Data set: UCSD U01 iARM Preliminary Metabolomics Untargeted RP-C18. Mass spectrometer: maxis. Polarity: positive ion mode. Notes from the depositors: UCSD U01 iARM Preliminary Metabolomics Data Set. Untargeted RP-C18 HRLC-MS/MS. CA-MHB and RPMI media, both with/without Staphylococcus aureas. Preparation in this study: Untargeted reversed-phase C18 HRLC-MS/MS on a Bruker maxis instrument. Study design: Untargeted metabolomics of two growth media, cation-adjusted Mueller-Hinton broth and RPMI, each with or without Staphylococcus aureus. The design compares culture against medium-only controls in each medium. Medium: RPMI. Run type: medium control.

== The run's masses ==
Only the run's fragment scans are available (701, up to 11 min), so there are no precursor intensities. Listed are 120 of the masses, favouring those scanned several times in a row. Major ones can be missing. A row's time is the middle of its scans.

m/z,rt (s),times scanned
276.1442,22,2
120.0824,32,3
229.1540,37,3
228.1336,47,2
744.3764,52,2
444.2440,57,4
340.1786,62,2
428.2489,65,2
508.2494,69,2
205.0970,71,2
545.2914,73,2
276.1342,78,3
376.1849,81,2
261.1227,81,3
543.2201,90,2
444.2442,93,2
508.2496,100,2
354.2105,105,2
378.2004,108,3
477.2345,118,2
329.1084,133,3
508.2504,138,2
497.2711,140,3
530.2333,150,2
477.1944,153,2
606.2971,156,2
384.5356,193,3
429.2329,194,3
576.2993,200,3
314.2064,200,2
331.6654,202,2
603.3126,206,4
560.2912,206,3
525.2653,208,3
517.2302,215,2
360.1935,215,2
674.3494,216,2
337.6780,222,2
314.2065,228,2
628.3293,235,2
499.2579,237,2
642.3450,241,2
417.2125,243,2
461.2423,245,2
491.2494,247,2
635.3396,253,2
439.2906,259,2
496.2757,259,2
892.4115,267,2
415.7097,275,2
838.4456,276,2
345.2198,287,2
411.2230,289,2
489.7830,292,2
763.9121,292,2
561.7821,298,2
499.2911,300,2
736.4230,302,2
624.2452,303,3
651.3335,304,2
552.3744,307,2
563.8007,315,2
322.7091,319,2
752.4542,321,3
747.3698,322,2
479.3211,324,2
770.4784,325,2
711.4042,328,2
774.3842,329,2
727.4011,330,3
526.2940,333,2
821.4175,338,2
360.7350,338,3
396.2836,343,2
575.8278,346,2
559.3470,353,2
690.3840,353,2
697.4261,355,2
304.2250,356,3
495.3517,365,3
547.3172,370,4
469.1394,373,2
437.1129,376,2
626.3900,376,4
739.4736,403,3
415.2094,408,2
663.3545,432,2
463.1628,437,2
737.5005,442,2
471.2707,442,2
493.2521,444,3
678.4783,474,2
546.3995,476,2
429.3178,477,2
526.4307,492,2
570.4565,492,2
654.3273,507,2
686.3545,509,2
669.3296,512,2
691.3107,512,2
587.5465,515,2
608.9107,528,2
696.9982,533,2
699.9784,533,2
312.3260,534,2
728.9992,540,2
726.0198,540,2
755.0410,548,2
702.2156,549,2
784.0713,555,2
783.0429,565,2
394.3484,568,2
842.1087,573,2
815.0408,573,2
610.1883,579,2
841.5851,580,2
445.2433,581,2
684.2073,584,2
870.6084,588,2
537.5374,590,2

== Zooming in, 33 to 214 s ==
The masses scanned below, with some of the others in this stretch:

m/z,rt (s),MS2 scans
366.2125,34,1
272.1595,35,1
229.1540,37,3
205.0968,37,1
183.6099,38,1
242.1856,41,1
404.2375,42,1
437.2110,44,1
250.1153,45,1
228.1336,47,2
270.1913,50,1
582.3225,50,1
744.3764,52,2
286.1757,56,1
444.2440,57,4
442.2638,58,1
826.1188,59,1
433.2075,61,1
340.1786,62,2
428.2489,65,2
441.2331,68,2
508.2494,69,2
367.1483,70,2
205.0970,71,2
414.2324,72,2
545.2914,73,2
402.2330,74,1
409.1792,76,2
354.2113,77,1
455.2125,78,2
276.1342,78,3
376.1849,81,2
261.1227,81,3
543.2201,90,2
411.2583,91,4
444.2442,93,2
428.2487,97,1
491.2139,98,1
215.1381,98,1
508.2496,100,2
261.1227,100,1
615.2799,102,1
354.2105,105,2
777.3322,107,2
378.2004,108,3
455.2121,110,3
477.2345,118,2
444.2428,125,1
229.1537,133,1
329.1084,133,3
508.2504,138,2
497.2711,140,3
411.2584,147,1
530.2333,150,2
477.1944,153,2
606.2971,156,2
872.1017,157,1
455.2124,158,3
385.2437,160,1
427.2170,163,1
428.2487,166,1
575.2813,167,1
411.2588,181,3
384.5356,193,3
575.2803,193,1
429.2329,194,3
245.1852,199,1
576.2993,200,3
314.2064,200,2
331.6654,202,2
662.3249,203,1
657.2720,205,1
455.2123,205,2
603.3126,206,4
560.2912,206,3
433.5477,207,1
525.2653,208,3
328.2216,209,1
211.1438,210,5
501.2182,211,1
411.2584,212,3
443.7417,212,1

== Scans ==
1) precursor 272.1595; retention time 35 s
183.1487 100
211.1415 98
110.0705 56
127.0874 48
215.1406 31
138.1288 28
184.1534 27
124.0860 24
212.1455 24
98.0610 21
Small ions: 138.1288 C9H16N+. No formula scored well. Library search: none.

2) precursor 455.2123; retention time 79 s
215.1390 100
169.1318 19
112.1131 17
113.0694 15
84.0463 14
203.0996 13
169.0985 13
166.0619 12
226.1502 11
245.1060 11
Small ions: 112.1131 C7H14N+, 84.0463 C4H6NO+. No formula scored well. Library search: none.

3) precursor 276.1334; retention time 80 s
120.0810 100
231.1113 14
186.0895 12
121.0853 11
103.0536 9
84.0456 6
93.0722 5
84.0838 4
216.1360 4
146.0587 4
Best ion formula, uncertain: C14H18N3O3+. Confidence 0.58. Likely class: Carboxylic acids and derivatives.
Peak assignments:
- 231.1113: C13H15N2O2+ (loss of CH3NO)
- 186.0895: C7H12N3O3+ (loss of C7H6)
- 120.0810: C8H10N+
- 103.0536: C8H7+
- 84.0456: C4H6NO+

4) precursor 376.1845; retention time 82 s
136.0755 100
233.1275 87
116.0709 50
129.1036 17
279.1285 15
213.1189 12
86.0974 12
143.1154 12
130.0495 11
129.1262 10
Tentatively Pro-Tyr-Pro, O=C(NC(Cc1ccc(O)cc1)C(=O)N1CCCC1C(=O)O)C1CCCN1 or a related isomer (C19H25N3O5, [M+H]+). A better scan would help confirm this. Confidence 0.50.
Peak assignments:
- 233.1275: C13H17N2O2+
- 136.0755: C8H10NO+
- 130.0495: C5H8NO3+
- 129.1036: C6H13N2O+
- 116.0709: C5H10NO2+
- 86.0974: C5H12N+
Structure candidates for C19H25N3O5 [M+H]+, most likely first:
- Pro-Tyr-Pro, O=C(NC(Cc1ccc(O)cc1)C(=O)N1CCCC1C(=O)O)C1CCCN1, p=39%
- Tyr-Pro-Pro, NC(Cc1ccc(O)cc1)C(=O)N1CCCC1C(=O)N1CCCC1C(=O)O, p=3%
- something else, p=58%

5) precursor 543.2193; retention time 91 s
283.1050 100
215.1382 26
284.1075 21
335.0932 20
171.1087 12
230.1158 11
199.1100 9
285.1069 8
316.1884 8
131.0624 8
The ion is C28H32N4NaO6+. A better scan would help confirm this. Confidence 0.96.
Peak assignments:
- 131.0624: C8H7N2+

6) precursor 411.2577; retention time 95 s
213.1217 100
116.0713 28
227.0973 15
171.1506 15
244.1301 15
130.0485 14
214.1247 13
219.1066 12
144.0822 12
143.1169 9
Best ion formula, uncertain: C20H35N4O5+. A better scan would help confirm this. Confidence 0.59.
Peak assignments:
- 244.1301: C10H18N3O4+
- 171.1506: C9H19N2O+
- 144.0822: C10H10N+
- 143.1169: C7H15N2O+
- 116.0713: C5H10NO2+
Structure candidates for C20H34N4O5 [M+H]+, most likely first:
- CC(C)C(N)C(=O)NC(C(=O)N1CCCC1C(=O)N1CCCC1C(=O)O)C(C)C, p=41%
- something else, p=59%

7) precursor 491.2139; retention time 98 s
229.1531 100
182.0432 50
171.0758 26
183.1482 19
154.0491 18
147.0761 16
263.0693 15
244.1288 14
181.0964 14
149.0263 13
Ion C20H35N4O8S+, likely [M+H]+ of C20H34N4O8S; structure open. Confidence 0.90. Likely class: Polypeptides. A better scan would help confirm this.
Peak assignments:
- 244.1288: C10H18N3O4+
- 229.1531: C11H21N2O3+
- 183.1482: C10H19N2O+
- 181.0964: C9H13N2O2+
- 171.0758: C7H11N2O3+
- 149.0263: C5H9O3S+
- 147.0761: C5H11N2O3+

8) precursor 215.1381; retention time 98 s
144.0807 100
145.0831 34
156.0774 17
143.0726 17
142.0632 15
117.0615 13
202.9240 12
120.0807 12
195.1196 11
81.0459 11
Best ion formula, uncertain: C10H19N2O3+. May be an in-source fragment. Confidence 0.72.
Peak assignments:
- 144.0807: C10H10N+
- 143.0726: C7H11O3+ (loss of C3H8N2)
- 120.0807: C8H10N+
- 81.0459: C4H5N2+

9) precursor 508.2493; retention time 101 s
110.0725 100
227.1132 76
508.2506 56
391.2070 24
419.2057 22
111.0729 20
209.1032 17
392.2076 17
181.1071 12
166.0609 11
Ion C22H34N7O7+, likely [M+H]+ of C22H33N7O7; structure open. A better scan would help confirm this. Confidence 0.88.
Peak assignments:
- 508.2506: precursor
- 419.2057: C19H27N6O5+ (loss of C3H7NO2)
- 166.0609: C7H8N3O2+
- 110.0725: C5H8N3+
Structure candidates for C22H33N7O7 [M+H]+, most likely first:
- CCC(C)C(NC(=O)CNC(=O)C1CCC(=O)N1)C(=O)NC(Cc1cnc[nH]1)C(=O)NC(C)C(=O)O (in silico), p=17%
- something else, p=83%

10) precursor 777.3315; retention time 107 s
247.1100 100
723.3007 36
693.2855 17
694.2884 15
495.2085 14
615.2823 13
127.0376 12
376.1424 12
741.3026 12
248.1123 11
Mass differences fit 3 H2O to 723.3007, C6H10O5 to 615.2823. No formula scored well. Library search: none.

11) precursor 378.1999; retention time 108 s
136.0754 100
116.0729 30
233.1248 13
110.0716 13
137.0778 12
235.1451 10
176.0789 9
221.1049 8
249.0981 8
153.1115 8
Tentatively Tyr-Val-Pro, CC(C)C(NC(=O)C(N)Cc1ccc(O)cc1)C(=O)N1CCCC1C(=O)O or a related isomer (C19H27N3O5, [M+H]+). Confidence 0.70. Likely class: Carboxylic acids and derivatives. A better scan would help confirm this.
Peak assignments:
- 235.1451: C13H19N2O2+
- 136.0754: C8H10NO+
- 116.0729: C5H10NO2+
- 110.0716: C5H8N3+

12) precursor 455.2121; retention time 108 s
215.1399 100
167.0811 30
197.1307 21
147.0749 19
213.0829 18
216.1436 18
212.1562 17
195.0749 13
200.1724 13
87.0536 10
Ion C20H31N4O8+, likely [M+H]+ of C20H30N4O8; structure open. A better scan would help confirm this. Confidence 0.86.
Peak assignments:
- 215.1399: C10H19N2O3+
- 213.0829: C4H13N4O6+
- 197.1307: C10H17N2O2+
- 167.0811: C8H11N2O2+
Structure candidates for C20H30N4O8 [M+H]+, most likely first:
- CC(C)C(NC(=O)C1CCCN1C(=O)C(CCC(=O)O)NC(=O)C1CCC(=O)N1)C(=O)O (in silico), p=13%
- something else, p=87%

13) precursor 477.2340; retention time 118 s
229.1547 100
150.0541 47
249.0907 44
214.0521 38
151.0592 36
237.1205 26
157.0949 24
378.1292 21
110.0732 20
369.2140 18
Ion C20H37N4O7S+, likely [M+H]+ of C20H36N4O7S; structure open. A better scan would help confirm this. Confidence 0.83.
Peak assignments:
- 237.1205: C7H17N4O5+
- 229.1547: C11H21N2O3+
Structure candidates for C20H36N4O7S [M+H]+, most likely first:
- CCC(C)C(NC(=O)C1CCCN1C(=O)C(CCS(C)=O)NC(=O)C(N)C(C)O)C(=O)O (in silico), p=7%
- CC(C)CC(NC(=O)C1CCCN1C(=O)C(CCS(C)=O)NC(=O)C(N)C(C)O)C(=O)O (in silico), p=3%
- something else, p=90%

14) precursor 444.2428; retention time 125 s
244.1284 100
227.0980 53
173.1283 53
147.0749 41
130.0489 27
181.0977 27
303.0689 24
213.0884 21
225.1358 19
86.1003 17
No formula scored well. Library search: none.

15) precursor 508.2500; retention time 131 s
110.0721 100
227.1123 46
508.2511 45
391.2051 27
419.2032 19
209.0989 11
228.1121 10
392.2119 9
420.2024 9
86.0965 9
Ion C22H34N7O7+, likely [M+H]+ of C22H33N7O7; structure open. Confidence 0.90. Likely class: Polypeptides.
Peak assignments:
- 508.2511: precursor
- 420.2024: C18H26N7O5+ (loss of C4H8O2)
- 419.2032: C19H27N6O5+ (loss of C3H7NO2)
- 110.0721: C5H8N3+
- 86.0965: C5H12N+
Structure candidates for C22H33N7O7 [M+H]+, most likely first:
- CCC(C)C(NC(=O)CNC(=O)C1CCC(=O)N1)C(=O)NC(Cc1cnc[nH]1)C(=O)NC(C)C(=O)O (in silico), p=21%
- something else, p=79%

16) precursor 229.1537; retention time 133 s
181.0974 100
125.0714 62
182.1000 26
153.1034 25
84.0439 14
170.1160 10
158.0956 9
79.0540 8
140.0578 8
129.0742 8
Formula candidates: C11H21N2O3+ 0.29. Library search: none.

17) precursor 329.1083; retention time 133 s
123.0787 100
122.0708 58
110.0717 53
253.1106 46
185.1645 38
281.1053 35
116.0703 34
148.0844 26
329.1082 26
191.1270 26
Mass differences fit CH4S to 281.1053. Small ions: 116.0703 C5H10NO2+. No formula scored well. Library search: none.

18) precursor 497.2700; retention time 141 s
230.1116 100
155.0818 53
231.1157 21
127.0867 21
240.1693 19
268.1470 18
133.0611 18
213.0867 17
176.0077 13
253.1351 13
Tentatively CCC(C)C(NC(=O)C1CCCN1C(=O)CN)C(=O)N1CCCC1C(=O)NC(CC(N)=O)C(=O)O or a related isomer (C22H36N6O7, [M+H]+). Confidence 0.50. Likely class: Polypeptides. A better scan would help confirm this.
Peak assignments:
- 268.1470: C16H18N3O+
- 253.1351: C16H17N2O+
- 155.0818: C7H11N2O2+
- 133.0611: C4H9N2O3+
- 127.0867: C6H11N2O+
Structure candidates for C22H36N6O7 [M+H]+, most likely first:
- CCC(C)C(NC(=O)C1CCCN1C(=O)CN)C(=O)N1CCCC1C(=O)NC(CC(N)=O)C(=O)O, p=24%
- CC(C)CC(NC(=O)C1CCCN1C(=O)CN)C(=O)N1CCCC1C(=O)NC(CC(N)=O)C(=O)O (in silico), p=7%
- something else, p=69%

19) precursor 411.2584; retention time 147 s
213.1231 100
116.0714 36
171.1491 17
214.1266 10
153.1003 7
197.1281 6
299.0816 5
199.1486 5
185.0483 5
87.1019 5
Tentatively CC(C)C(N)C(=O)NC(C(=O)N1CCCC1C(=O)N1CCCC1C(=O)O)C(C)C or a related isomer (C20H34N4O5, [M+H]+). A better scan would help confirm this. Confidence 0.62.
Peak assignments:
- 213.1231: C10H17N2O3+
- 199.1486: C15H19+
- 197.1281: C10H17N2O2+
- 171.1491: C9H19N2O+
- 116.0714: C5H10NO2+

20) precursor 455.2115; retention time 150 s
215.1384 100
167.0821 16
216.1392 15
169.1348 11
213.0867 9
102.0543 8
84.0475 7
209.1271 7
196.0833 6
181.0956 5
Ion C20H31N4O8+, likely [M+H]+ of C20H30N4O8; structure open. A better scan would help confirm this. Confidence 0.84.
Peak assignments:
- 215.1384: C10H19N2O3+
- 213.0867: C9H13N2O4+
- 196.0833: C6H14NO6+
- 169.1348: C9H17N2O+
- 167.0821: C8H11N2O2+
- 102.0543: C4H8NO2+
Structure candidates for C20H30N4O8 [M+H]+, most likely first:
- CC(C)C(NC(=O)C1CCCN1C(=O)C(CCC(=O)O)NC(=O)C1CCC(=O)N1)C(=O)O (in silico), p=13%
- something else, p=87%

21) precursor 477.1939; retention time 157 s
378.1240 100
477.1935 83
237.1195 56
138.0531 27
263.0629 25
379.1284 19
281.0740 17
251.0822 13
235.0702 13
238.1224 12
Ion C20H30N4NaO8+, likely [M+Na]+ of C20H30N4O8; structure open. A better scan would help confirm this. Confidence 0.90.
Peak assignments:
- 477.1935: precursor
- 378.1240: C18H20NO8+
Structure candidates for C20H30N4O8 [M+Na]+, most likely first:
- CC(C)C(NC(=O)C1CCCN1C(=O)C(CCC(=O)O)NC(=O)C1CCC(=O)N1)C(=O)O (in silico), p=18%
- something else, p=82%

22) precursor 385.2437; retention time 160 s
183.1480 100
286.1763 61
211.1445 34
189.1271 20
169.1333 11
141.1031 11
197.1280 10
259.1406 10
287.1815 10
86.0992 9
Ion C18H33N4O5+, likely [M+H]+ of C18H32N4O5; structure open. A better scan would help confirm this. Confidence 0.91.
Peak assignments:
- 286.1763: C13H24N3O4+ (loss of C5H9NO)
- 259.1406: C10H19N4O4+
- 211.1445: C11H19N2O2+
- 197.1280: C10H17N2O2+
- 189.1271: C13H17O+
- 183.1480: C10H19N2O+
- 169.1333: C9H17N2O+
- 141.1031: C7H13N2O+
Structure candidates for C18H32N4O5 [M+H]+, most likely first:
- CC(C)CC(NC(=O)C1CCCN1C(=O)C(N)C(C)C)C(=O)NCC(=O)O (in silico), p=14%
- CCC(C)C(NC(=O)C1CCCN1C(=O)C(N)C(C)C)C(=O)NCC(=O)O (in silico), p=4%
- something else, p=82%

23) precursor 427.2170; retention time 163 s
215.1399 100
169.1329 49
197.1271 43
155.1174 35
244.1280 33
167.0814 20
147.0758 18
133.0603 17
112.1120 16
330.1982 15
Best ion formula, uncertain: C19H31N4O7+. A better scan would help confirm this. Confidence 0.77.
Peak assignments:
- 244.1280: C10H18N3O4+
- 215.1399: C10H19N2O3+
- 169.1329: C9H17N2O+
- 167.0814: C8H11N2O2+
- 155.1174: C8H15N2O+
- 147.0758: C5H11N2O3+
- 133.0603: C4H9N2O3+
- 112.1120: C7H14N+

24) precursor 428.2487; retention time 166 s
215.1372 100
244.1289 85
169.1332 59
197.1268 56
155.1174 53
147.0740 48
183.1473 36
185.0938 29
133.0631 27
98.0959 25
Small ions: 98.0959 C6H12N+. No formula scored well. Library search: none.

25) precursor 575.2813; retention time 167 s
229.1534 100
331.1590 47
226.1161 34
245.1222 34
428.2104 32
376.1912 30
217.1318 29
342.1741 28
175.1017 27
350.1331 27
Tentatively NC(=O)CCC(NC(=O)C1CCCN1C(=O)C1CCCN1C(=O)C(N)Cc1ccccc1)C(=O)NC(CO)C(=O)O or a related isomer (C27H38N6O8, [M+H]+). Confidence 0.52. Likely class: Polypeptides. A better scan would help confirm this.
Peak assignments:
- 342.1741: C20H24NO4+
- 229.1534: C11H21N2O3+
- 226.1161: C5H16N5O5+

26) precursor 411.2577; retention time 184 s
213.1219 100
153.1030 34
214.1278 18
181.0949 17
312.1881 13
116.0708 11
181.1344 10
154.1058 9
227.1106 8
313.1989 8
Small ions: 116.0708 C5H10NO2+. No formula scored well. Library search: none.

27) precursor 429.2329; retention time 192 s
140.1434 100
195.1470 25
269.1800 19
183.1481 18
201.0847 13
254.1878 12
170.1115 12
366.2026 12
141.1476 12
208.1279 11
Small ions: 140.1434 C9H18N+. No formula scored well. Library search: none.

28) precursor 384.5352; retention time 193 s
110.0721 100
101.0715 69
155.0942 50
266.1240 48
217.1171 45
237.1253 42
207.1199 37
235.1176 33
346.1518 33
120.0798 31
Small ions: 101.0715 C4H9N2O+. No formula scored well. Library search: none.

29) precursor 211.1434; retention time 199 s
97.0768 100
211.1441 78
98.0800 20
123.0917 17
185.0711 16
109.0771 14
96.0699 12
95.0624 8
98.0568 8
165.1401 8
Ion C11H19N2O2+, likely [M+H]+ of C11H18N2O2; structure open. Confidence 0.82.
Peak assignments:
- 211.1441: precursor
- 165.1401: C10H17N2+ (loss of CH2O2)
- 123.0917: C7H11N2+ (loss of C4H8O2)
- 109.0771: C6H9N2+
- 97.0768: C5H9N2+
- 95.0624: C5H7N2+
Structure candidates for C11H18N2O2 [M+H]+, most likely first:
- 3-ethyl-4-[(3-methylimidazol-4-yl)methyl]oxolan-2-ol, CCC1C(Cc2cncn2C)COC1O, p=14%
- something else, p=86%

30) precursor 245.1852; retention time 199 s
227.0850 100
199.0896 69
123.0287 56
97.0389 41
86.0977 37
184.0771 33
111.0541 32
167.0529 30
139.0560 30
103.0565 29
Small ions: 86.0977 C5H12N+. Often a marker: 86.0977 (leucine or isoleucine immonium); isomers are possible. No formula scored well. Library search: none.

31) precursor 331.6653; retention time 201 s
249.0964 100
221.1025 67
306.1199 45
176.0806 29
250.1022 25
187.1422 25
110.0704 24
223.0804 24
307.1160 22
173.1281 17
No formula scored well. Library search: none.

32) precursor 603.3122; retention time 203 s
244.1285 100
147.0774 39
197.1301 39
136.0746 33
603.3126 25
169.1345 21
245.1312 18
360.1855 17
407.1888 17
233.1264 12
Best ion formula, uncertain: C29H43N6O8+. Confidence 0.58.
Peak assignments:
- 603.3126: precursor
- 233.1264: C8H17N4O4+
- 197.1301: C10H17N2O2+
- 169.1345: C9H17N2O+
- 147.0774: C5H11N2O3+
Structure candidates for C29H42N6O8 [M+H]+, most likely first:
- CC(C)C(N)C(=O)N1CCCC1C(=O)NC(Cc1ccc(O)cc1)C(=O)N1CCCC1C(=O)NC(CCC(N)=O)C(=O)O, p=38%
- CC(C)C(NC(=O)C1CCCN1)C(=O)NC(Cc1ccc(O)cc1)C(=O)NC(CCC(N)=O)C(=O)N1CCCC1C(=O)O (in silico), p=3%
- something else, p=59%

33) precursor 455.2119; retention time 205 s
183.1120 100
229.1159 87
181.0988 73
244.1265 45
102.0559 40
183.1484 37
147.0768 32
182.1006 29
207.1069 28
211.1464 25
Small ions: 102.0559 C4H8NO2+. Formula candidates: C24H31N4O3S+ 0.12. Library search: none.

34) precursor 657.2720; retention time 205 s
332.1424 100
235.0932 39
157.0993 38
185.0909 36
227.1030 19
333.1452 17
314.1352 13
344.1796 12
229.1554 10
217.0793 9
Ion C27H41N6O13+, likely [M+H]+ of C27H40N6O13; structure open. A better scan would help confirm this. Confidence 0.82.
Peak assignments:
- 229.1554: C11H21N2O3+
- 157.0993: C7H13N2O2+
Structure candidates for C27H40N6O13 [M+H]+, most likely first:
- CC(C)C(NC(=O)C(CC(=O)O)NC(=O)C1CCC(=O)N1)C(=O)N1CCCC1C(=O)NC(CO)C(=O)NC(CCC(=O)O)C(=O)O (in silico), p=18%
- something else, p=82%

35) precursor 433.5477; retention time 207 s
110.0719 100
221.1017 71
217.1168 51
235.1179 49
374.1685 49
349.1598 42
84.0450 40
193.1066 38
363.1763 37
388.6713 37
No formula scored well. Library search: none.

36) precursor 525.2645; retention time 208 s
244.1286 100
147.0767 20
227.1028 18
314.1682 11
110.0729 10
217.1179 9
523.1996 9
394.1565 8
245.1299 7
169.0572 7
Ion C23H37N6O8+, likely [M+H]+ of C23H36N6O8; structure open. Confidence 0.81. Likely class: Polypeptides. A better scan would help confirm this.
Peak assignments:
- 394.1565: C20H20N5O4+
- 147.0767: C5H11N2O3+

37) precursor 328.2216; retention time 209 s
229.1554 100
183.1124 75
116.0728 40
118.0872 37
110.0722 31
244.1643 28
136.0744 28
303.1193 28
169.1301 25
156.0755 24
Ion C16H30N3O4+, likely [M+H]+ of C16H29N3O4; structure open. A better scan would help confirm this. Confidence 0.74.
Peak assignments:
- 244.1643: C11H22N3O3+ (loss of C5H8O)
- 229.1554: C11H21N2O3+ (loss of C5H9NO)
- 183.1124: C9H15N2O2+
- 156.0755: C6H10N3O2+
- 118.0872: C5H12NO2+
- 116.0728: C5H10NO2+
- 110.0722: C5H8N3+
Structure candidates for C16H29N3O4 [M+H]+, most likely first:
- Diprotin B, CC(C)CC(NC(=O)C1CCCN1C(=O)C(N)C(C)C)C(=O)O, p=10%
- CCC(C)C(NC(=O)C1CCCN1C(=O)C(N)C(C)C)C(=O)O, p=6%
- CC(C)C(N)C(=O)N1CCC(C(=O)NC(C(=O)O)C(C)C)CC1, p=5%
- Val-Ile-Pro, CCC(C)C(NC(=O)C(N)C(C)C)C(=O)N1CCCC1C(=O)O, p=4%
- something else, p=75%

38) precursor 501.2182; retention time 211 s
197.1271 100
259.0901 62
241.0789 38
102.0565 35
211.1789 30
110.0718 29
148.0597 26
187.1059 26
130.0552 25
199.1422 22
Best ion formula, uncertain: C21H33N4O10+. The call may need more than this one scan. Confidence 0.52.
Peak assignments:
- 211.1789: C12H23N2O+
- 110.0718: C5H8N3+
- 102.0565: C4H8NO2+

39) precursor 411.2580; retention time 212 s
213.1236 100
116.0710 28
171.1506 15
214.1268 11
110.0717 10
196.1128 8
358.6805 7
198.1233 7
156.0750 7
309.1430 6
Ion C20H35N4O5+, likely [M+H]+ of C20H34N4O5; structure open. A better scan would help confirm this. Confidence 0.72.
Peak assignments:
- 309.1430: C15H21N2O5+
- 213.1236: C10H17N2O3+
- 198.1233: C9H16N3O2+
- 196.1128: C14H14N+
- 171.1506: C9H19N2O+
- 116.0710: C5H10NO2+
- 110.0717: C5H8N3+
Structure candidates for C20H34N4O5 [M+H]+, most likely first:
- CC(C)C(N)C(=O)NC(C(=O)N1CCCC1C(=O)N1CCCC1C(=O)O)C(C)C, p=35%
- something else, p=65%

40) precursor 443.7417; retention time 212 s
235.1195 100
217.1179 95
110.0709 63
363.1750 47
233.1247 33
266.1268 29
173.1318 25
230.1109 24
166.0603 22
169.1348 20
No formula scored well. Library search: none.

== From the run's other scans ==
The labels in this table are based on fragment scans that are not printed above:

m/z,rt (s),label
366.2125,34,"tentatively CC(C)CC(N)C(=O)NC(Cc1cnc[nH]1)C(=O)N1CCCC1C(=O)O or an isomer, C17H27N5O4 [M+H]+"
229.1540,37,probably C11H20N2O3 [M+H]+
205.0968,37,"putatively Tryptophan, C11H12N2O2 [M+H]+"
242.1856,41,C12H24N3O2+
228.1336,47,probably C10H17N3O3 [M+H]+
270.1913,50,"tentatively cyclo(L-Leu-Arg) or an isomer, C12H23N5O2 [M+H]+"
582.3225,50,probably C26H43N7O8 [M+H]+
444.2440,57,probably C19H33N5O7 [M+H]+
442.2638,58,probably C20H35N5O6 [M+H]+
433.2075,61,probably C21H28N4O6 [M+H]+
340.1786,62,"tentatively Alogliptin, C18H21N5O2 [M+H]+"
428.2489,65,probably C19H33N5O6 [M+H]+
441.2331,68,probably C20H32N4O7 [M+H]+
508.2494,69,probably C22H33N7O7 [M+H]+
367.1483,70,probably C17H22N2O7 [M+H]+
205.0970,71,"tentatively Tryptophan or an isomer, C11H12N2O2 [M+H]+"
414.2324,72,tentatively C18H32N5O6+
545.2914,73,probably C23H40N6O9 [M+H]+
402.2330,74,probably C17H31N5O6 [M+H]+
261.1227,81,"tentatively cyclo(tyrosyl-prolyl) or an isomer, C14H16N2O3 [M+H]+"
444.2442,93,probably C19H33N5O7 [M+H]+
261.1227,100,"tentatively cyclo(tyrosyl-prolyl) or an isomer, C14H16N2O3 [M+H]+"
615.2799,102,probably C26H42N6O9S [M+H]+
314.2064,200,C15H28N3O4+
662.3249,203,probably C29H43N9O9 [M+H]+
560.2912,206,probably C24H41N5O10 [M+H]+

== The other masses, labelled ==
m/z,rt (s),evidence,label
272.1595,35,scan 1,no label
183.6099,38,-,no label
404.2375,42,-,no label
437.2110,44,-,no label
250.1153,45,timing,probably [M+Na]+ of the molecule that gives 228.1336 (C10H17N3O3)
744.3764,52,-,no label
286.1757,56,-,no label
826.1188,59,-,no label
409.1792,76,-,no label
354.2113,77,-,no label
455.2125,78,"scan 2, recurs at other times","no label (perhaps background, or a peak's tail)"
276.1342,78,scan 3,tentatively C14H18N3O3+
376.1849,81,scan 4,"tentatively Pro-Tyr-Pro or an isomer, C19H25N3O5 [M+H]+"
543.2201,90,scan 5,probably C28H32N4NaO6+
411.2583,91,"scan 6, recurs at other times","tentatively C20H35N4O5+ (perhaps background, or a peak's tail)"
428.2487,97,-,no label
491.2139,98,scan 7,probably C20H34N4O8S [M+H]+
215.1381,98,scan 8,tentatively C10H19N2O3+
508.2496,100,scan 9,probably C22H33N7O7 [M+H]+
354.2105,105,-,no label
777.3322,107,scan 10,no label
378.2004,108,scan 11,"tentatively Tyr-Val-Pro or an isomer, C19H27N3O5 [M+H]+"
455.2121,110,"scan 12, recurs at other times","probably C20H30N4O8 [M+H]+ (perhaps background, or a peak's tail)"
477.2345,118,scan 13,probably C20H36N4O7S [M+H]+
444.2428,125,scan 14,no label
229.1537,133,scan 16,no label
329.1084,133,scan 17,no label
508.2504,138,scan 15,probably C22H33N7O7 [M+H]+
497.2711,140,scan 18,"tentatively CCC(C)C(NC(=O)C1CCCN1C(=O)CN)C(=O)N1CCCC1C(=O)NC(CC(N)=O)C(=O)O or an isomer, C22H36N6O7 [M+H]+"
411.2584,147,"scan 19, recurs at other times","tentatively CC(C)C(N)C(=O)NC(C(=O)N1CCCC1C(=O)N1CCCC1C(=O)O)C(C)C or an isomer, C20H34N4O5 [M+H]+ (perhaps background, or a peak's tail)"
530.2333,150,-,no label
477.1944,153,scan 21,probably C20H30N4O8 [M+Na]+
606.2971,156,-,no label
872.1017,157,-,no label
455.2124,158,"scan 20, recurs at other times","probably C20H30N4O8 [M+H]+ (perhaps background, or a peak's tail)"
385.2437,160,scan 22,probably C18H32N4O5 [M+H]+
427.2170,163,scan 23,tentatively C19H31N4O7+
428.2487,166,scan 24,no label
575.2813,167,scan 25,"tentatively NC(=O)CCC(NC(=O)C1CCCN1C(=O)C1CCCN1C(=O)C(N)Cc1ccccc1)C(=O)NC(CO)C(=O)O or an isomer, C27H38N6O8 [M+H]+"
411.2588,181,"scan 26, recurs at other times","no label (perhaps background, or a peak's tail)"
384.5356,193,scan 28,no label
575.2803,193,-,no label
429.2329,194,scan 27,no label
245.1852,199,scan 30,no label
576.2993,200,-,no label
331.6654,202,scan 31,no label
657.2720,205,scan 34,probably C27H40N6O13 [M+H]+
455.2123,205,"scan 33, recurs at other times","no label (perhaps background, or a peak's tail)"
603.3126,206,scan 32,tentatively C29H43N6O8+
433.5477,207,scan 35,no label
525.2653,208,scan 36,probably C23H36N6O8 [M+H]+
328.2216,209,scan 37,probably C16H29N3O4 [M+H]+
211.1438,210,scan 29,probably C11H18N2O2 [M+H]+
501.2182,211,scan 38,tentatively C21H33N4O10+
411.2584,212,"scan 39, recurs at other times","probably C20H34N4O5 [M+H]+ (perhaps background, or a peak's tail)"
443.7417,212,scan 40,no label

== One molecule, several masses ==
- At 47 s, 2 masses probably come from one molecule, C10H17N3O3: 228.1336 [M+H]+ and 250.1153 [M+Na]+.